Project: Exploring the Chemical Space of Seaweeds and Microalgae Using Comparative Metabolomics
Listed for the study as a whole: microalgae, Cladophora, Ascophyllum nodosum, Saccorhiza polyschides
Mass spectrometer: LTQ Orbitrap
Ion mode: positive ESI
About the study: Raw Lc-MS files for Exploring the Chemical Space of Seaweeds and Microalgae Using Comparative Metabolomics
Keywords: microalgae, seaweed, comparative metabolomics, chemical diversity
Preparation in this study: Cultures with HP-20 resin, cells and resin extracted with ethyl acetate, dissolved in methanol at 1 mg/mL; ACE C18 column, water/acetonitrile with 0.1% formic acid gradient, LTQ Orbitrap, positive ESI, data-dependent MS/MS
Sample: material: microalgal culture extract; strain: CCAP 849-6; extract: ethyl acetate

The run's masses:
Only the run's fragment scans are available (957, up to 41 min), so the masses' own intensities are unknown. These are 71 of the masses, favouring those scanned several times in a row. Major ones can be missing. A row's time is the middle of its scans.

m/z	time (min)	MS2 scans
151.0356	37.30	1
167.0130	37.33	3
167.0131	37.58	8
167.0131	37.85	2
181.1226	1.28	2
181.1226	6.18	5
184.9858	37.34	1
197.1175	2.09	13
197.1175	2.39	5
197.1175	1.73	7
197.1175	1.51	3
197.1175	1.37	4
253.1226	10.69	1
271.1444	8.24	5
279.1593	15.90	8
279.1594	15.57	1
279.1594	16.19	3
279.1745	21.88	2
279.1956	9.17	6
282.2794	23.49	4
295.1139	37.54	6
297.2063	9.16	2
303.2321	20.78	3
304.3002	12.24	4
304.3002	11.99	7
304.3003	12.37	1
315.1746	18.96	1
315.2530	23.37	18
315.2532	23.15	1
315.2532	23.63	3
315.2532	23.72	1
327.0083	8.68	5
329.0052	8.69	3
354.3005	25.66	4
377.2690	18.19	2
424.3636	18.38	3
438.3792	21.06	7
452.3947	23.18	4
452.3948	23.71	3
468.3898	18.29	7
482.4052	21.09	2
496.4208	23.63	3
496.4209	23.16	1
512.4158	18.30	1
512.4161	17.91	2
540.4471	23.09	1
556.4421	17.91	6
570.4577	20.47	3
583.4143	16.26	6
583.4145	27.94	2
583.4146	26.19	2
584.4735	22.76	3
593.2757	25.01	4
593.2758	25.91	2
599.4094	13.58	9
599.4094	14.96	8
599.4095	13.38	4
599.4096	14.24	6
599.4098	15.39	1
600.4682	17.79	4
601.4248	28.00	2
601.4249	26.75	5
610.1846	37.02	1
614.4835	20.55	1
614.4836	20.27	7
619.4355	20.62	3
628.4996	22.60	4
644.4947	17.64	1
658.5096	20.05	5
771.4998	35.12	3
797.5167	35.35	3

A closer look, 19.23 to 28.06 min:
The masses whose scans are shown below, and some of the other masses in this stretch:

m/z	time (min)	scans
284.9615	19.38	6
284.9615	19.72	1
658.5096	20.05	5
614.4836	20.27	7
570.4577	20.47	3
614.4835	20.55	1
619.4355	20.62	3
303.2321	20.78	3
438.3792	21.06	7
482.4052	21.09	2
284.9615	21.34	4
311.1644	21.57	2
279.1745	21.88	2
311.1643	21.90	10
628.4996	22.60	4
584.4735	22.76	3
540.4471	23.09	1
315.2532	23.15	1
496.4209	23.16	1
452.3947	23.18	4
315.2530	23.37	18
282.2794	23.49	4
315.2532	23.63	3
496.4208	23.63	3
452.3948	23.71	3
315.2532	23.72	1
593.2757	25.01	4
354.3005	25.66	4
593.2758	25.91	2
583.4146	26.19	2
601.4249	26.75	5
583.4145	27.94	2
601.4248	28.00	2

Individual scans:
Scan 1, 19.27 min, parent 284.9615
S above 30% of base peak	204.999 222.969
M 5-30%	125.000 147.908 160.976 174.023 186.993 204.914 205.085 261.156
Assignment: Likely Tris(2-chloroethyl) phosphate, O=P(OCCCl)(OCCCl)OCCCl or a close isomer (C6H12Cl3O4P, [M+H]+). (p = 0.76). Class: Organic phosphoric acids and derivatives.
Structure candidates for C6H12Cl3O4P [M+H]+, most likely first:
- Tris(2-chloroethyl) phosphate, O=P(OCCCl)(OCCCl)OCCCl 0.46
- other 0.54

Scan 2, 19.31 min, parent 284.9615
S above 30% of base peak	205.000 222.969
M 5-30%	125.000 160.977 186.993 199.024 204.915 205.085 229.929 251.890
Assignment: Ion formula C6H13Cl3O4P+; adduct and structure open. A better scan would help confirm this.

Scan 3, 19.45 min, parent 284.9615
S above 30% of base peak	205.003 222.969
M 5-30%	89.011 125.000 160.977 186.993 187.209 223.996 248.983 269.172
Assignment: Ion formula C6H13Cl3O4P+; adduct and structure open.

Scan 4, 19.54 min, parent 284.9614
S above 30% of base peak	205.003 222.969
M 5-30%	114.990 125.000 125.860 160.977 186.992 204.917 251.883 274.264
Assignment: [M+H]+ of C6H12Cl3O4P, probably Tris(2-chloroethyl) phosphate, O=P(OCCCl)(OCCCl)OCCCl. (p = 0.85). Class: Organic phosphoric acids and derivatives. A better scan would help confirm this.
Structure candidates for C6H12Cl3O4P [M+H]+, most likely first:
- Tris(2-chloroethyl) phosphate, O=P(OCCCl)(OCCCl)OCCCl 0.85
- other 0.15

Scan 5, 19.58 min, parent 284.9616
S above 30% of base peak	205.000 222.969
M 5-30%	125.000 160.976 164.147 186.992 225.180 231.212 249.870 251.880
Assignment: Ion formula C6H13Cl3O4P+; adduct and structure open. A better scan would help confirm this.

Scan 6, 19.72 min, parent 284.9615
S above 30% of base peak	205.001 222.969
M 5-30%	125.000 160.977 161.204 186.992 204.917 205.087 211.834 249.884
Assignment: [M+H]+ of C6H12Cl3O4P, probably Tris(2-chloroethyl) phosphate, O=P(OCCCl)(OCCCl)OCCCl. A better scan would help confirm this. (p = 0.85).
Structure candidates for C6H12Cl3O4P [M+H]+, most likely first:
- Tris(2-chloroethyl) phosphate, O=P(OCCCl)(OCCCl)OCCCl 0.85
- other 0.15

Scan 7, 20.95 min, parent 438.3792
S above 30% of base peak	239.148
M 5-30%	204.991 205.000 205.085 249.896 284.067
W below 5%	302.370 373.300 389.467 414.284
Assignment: Tentative composition C23H52NO6+. (p = 0.53).
Peak assignments:
- 239.148 = C10H23O6+
Structure candidates for C23H48O6 [M+NH4]+, most likely first:
- 2-[2-[2-[2-(2-tridecoxyethoxy)ethoxy]ethoxy]ethoxy]ethanol, CCCCCCCCCCCCCOCCOCCOCCOCCOCCO 0.12
- other 0.88

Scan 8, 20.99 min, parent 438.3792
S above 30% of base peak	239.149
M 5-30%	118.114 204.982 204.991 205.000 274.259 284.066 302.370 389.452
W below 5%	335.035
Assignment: Tentative composition C23H52NO6+. (p = 0.53).
Peak assignments:
- 239.149 = C10H23O6+
Structure candidates for C23H48O6 [M+NH4]+, most likely first:
- 2-[2-[2-[2-(2-tridecoxyethoxy)ethoxy]ethoxy]ethoxy]ethanol, CCCCCCCCCCCCCOCCOCCOCCOCCOCCO 0.12
- other 0.88

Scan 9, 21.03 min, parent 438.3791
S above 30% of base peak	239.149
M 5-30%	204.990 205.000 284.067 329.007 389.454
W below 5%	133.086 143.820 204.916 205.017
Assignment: Tentative composition C23H52NO6+. (p = 0.58).
Peak assignments:
- 239.149 = C10H23O6+

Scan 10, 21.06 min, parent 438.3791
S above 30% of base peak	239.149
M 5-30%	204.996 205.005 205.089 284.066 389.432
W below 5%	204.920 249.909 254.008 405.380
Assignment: Tentative composition C23H52NO6+. (p = 0.58).
Peak assignments:
- 239.149 = C10H23O6+

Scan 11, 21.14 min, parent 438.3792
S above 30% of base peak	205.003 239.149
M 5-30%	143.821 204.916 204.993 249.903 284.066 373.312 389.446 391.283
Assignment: Tentative composition C23H52NO6+. (p = 0.53).
Peak assignments:
- 239.149 = C10H23O6+

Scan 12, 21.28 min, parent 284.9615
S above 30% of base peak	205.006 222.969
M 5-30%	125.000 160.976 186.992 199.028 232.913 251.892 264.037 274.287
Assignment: [M+H]+ of C6H12Cl3O4P, probably Tris(2-chloroethyl) phosphate, O=P(OCCCl)(OCCCl)OCCCl. (p = 0.85). Class: Organic phosphoric acids and derivatives. A better scan would help confirm this.
Peak assignments:
- 199.028 = C6H13ClO3P+
Structure candidates for C6H12Cl3O4P [M+H]+, most likely first:
- Tris(2-chloroethyl) phosphate, O=P(OCCCl)(OCCCl)OCCCl 0.85
- other 0.15

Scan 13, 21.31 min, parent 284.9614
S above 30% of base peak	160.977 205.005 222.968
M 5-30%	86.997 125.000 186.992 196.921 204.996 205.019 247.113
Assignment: Likely Tris(2-chloroethyl) phosphate, O=P(OCCCl)(OCCCl)OCCCl or a close isomer (C6H12Cl3O4P, [M+H]+). (p = 0.74). Class: Organic phosphoric acids and derivatives.
Peak assignments:
- 204.996 = C6H12Cl3O+
Structure candidates for C6H12Cl3O4P [M+H]+, most likely first:
- Tris(2-chloroethyl) phosphate, O=P(OCCCl)(OCCCl)OCCCl 0.45
- other 0.55

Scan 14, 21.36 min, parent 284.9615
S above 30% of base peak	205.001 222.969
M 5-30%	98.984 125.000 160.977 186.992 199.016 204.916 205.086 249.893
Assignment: [M+H]+ of C6H12Cl3O4P, probably Tris(2-chloroethyl) phosphate, O=P(OCCCl)(OCCCl)OCCCl. A better scan would help confirm this. (p = 0.87).
Structure candidates for C6H12Cl3O4P [M+H]+, most likely first:
- Tris(2-chloroethyl) phosphate, O=P(OCCCl)(OCCCl)OCCCl 0.87
- other 0.13

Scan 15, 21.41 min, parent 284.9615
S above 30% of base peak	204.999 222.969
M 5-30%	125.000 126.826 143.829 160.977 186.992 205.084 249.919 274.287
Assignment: [M+H]+ of C6H12Cl3O4P, probably Tris(2-chloroethyl) phosphate, O=P(OCCCl)(OCCCl)OCCCl. (p = 0.87). Class: Organic phosphoric acids and derivatives. A better scan would help confirm this.
Structure candidates for C6H12Cl3O4P [M+H]+, most likely first:
- Tris(2-chloroethyl) phosphate, O=P(OCCCl)(OCCCl)OCCCl 0.87
- other 0.13

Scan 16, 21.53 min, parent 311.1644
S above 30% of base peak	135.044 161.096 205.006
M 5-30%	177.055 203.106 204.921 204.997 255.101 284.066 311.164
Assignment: Neutral losses: C4H8 to 255.101.

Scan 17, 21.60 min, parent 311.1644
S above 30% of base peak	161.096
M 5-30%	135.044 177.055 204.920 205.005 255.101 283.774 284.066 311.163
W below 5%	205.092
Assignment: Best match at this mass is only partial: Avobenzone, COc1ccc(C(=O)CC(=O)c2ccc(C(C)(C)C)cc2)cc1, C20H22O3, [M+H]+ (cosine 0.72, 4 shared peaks). Candidate ion formulas, none certain: C20H23O3+, score 0.73. Under C20H23O3+: fragments: 255.101 C16H15O3+, 177.055 C10H9O3+, 161.096 C11H13O+, 135.044 C8H7O2+. Neutral losses: C4H8 to 255.101.

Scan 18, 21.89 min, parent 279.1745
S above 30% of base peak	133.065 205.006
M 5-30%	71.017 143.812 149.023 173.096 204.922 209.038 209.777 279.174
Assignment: Ion formula C20H23O+; adduct and structure open. A better scan would help confirm this. (p = 0.97).
Peak assignments:
- 133.065 = C9H9O+
- 173.096 = C12H13O+
- 279.174 = C20H23O+ (precursor)

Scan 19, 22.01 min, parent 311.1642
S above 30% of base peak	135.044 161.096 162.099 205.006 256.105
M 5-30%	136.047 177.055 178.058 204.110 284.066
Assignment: Ion formula C20H23O3+; adduct and structure open. Much of the strong signal is not assigned to this ion.

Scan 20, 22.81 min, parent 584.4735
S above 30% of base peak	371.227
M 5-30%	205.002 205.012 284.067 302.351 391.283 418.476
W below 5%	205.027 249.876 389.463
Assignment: Tentative composition C30H66NO9+. (p = 0.62).
Peak assignments:
- 371.227 = C16H35O9+
Structure candidates for C30H62O9 [M+NH4]+, most likely first:
- CCCCCCCCCCCCCCOCCOCCOCCOCCOCCOCCOCCOCCO 0.46
- other 0.54

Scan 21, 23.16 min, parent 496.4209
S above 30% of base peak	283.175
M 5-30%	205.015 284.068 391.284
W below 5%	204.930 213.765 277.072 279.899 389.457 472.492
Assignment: Tentative composition C26H58NO7+. (p = 0.64).
Peak assignments:
- 283.175 = C12H27O7+
Structure candidates for C26H54O7 [M+NH4]+, most likely first:
- 3,6,9,12,15,18-Hexaoxadotriacontan-1-ol, CCCCCCCCCCCCCCOCCOCCOCCOCCOCCOCCO 0.35
- other 0.65

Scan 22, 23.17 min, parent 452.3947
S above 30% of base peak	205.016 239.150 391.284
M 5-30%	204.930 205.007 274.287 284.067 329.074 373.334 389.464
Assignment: Tentative composition C24H54NO6+.

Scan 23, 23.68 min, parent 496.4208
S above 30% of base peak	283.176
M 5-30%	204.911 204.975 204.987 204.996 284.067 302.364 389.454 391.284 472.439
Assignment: Tentative composition C26H58NO7+. (p = 0.58).
Peak assignments:
- 283.176 = C12H27O7+
Structure candidates for C26H54O7 [M+NH4]+, most likely first:
- 3,6,9,12,15,18-Hexaoxadotriacontan-1-ol, CCCCCCCCCCCCCCOCCOCCOCCOCCOCCOCCO 0.29
- other 0.71

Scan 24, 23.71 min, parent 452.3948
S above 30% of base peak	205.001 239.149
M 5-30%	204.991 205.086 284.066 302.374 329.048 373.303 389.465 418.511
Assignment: Tentative composition C24H54NO6+.

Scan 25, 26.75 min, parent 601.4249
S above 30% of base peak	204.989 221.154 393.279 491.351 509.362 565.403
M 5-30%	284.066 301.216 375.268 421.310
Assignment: Tentative composition C40H57O4+. (p = 0.53).
Peak assignments:
- 221.154 = C14H21O2+
- 301.216 = C20H29O2+
- 375.268 = C27H35O+
- 393.279 = C27H37O2+
- 421.310 = C29H41O2+
- 491.351 = C33H47O3+
- 509.362 = C33H49O4+
- 565.403 = C40H53O2+

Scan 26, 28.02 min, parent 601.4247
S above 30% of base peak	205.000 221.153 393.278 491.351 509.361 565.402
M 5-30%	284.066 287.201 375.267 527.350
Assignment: Tentative composition C40H57O4+. (p = 0.53).
Peak assignments:
- 221.153 = C14H21O2+
- 287.201 = C19H27O2+
- 393.278 = C27H37O2+
- 491.351 = C33H47O3+
- 509.361 = C33H49O4+
- 565.402 = C40H53O2+

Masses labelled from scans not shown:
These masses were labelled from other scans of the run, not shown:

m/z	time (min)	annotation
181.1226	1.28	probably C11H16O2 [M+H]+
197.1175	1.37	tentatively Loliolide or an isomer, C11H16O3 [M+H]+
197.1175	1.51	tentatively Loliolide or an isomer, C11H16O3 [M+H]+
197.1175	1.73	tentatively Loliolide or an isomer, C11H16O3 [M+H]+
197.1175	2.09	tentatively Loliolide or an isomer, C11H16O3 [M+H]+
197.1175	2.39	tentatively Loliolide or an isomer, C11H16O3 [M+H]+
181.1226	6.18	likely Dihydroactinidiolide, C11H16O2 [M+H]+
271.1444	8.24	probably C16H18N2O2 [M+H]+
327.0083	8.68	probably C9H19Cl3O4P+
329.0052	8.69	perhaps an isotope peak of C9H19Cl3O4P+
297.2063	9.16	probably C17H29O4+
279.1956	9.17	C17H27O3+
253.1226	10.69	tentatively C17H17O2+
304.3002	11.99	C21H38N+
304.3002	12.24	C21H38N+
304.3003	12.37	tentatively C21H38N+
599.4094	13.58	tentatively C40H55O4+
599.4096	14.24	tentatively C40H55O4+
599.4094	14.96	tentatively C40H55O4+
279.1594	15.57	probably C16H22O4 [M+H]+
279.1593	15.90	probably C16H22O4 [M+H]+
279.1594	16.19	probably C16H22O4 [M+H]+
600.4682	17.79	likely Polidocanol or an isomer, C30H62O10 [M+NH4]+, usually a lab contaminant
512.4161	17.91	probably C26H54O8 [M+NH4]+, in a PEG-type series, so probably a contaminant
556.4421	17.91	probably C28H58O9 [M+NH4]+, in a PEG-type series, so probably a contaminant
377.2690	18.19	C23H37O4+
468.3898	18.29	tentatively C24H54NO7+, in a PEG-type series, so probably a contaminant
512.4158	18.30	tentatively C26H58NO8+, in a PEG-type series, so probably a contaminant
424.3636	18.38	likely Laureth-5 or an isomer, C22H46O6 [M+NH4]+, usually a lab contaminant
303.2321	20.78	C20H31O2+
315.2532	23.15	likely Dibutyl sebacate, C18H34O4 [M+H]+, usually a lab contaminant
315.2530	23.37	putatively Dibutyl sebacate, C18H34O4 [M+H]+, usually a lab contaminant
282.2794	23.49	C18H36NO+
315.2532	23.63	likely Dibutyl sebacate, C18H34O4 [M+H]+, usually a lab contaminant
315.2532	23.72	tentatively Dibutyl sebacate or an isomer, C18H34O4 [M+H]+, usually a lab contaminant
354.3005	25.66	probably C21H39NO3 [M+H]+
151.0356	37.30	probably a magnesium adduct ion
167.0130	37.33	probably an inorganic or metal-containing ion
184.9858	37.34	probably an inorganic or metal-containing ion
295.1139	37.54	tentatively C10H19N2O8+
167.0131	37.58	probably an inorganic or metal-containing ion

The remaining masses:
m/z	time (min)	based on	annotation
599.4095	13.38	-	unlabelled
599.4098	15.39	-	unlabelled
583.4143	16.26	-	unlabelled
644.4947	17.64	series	probably a PEG-type polymer or detergent, one of a series 44.026 Da apart in neutral mass
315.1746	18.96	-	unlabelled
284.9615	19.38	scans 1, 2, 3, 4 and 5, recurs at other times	likely Tris(2-chloroethyl) phosphate or an isomer, C6H12Cl3O4P [M+H]+, usually a lab contaminant (perhaps background, or a peak's tail)
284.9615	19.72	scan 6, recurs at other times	likely Tris(2-chloroethyl) phosphate, C6H12Cl3O4P [M+H]+, usually a lab contaminant (perhaps background, or a peak's tail)
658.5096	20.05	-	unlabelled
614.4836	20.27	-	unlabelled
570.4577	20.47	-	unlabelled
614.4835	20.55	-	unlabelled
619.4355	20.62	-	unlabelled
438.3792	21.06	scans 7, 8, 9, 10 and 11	tentatively C23H52NO6+
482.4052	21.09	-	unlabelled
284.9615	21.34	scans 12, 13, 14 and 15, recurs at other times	likely Tris(2-chloroethyl) phosphate, C6H12Cl3O4P [M+H]+, usually a lab contaminant (perhaps background, or a peak's tail)
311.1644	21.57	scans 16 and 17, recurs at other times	unlabelled (perhaps background, or a peak's tail)
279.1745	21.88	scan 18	probably C20H23O+
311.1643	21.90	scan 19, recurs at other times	probably C20H23O3+ (the spectrum may be mixed) (perhaps background, or a peak's tail)
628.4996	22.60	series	probably a PEG-type polymer or detergent, one of a series 44.026 Da apart in neutral mass
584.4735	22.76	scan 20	tentatively C30H66NO9+, in a PEG-type series, so probably a contaminant
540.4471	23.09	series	probably a PEG-type polymer or detergent, one of a series 44.026 Da apart in neutral mass
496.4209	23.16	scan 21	tentatively C26H58NO7+, in a PEG-type series, so probably a contaminant
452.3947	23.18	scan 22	tentatively C24H54NO6+, in a PEG-type series, so probably a contaminant
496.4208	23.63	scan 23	tentatively C26H58NO7+, in a PEG-type series, so probably a contaminant
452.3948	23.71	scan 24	tentatively C24H54NO6+, in a PEG-type series, so probably a contaminant
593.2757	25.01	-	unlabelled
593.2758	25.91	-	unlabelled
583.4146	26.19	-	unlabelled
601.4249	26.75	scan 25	tentatively C40H57O4+
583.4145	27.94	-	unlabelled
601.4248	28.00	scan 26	tentatively C40H57O4+
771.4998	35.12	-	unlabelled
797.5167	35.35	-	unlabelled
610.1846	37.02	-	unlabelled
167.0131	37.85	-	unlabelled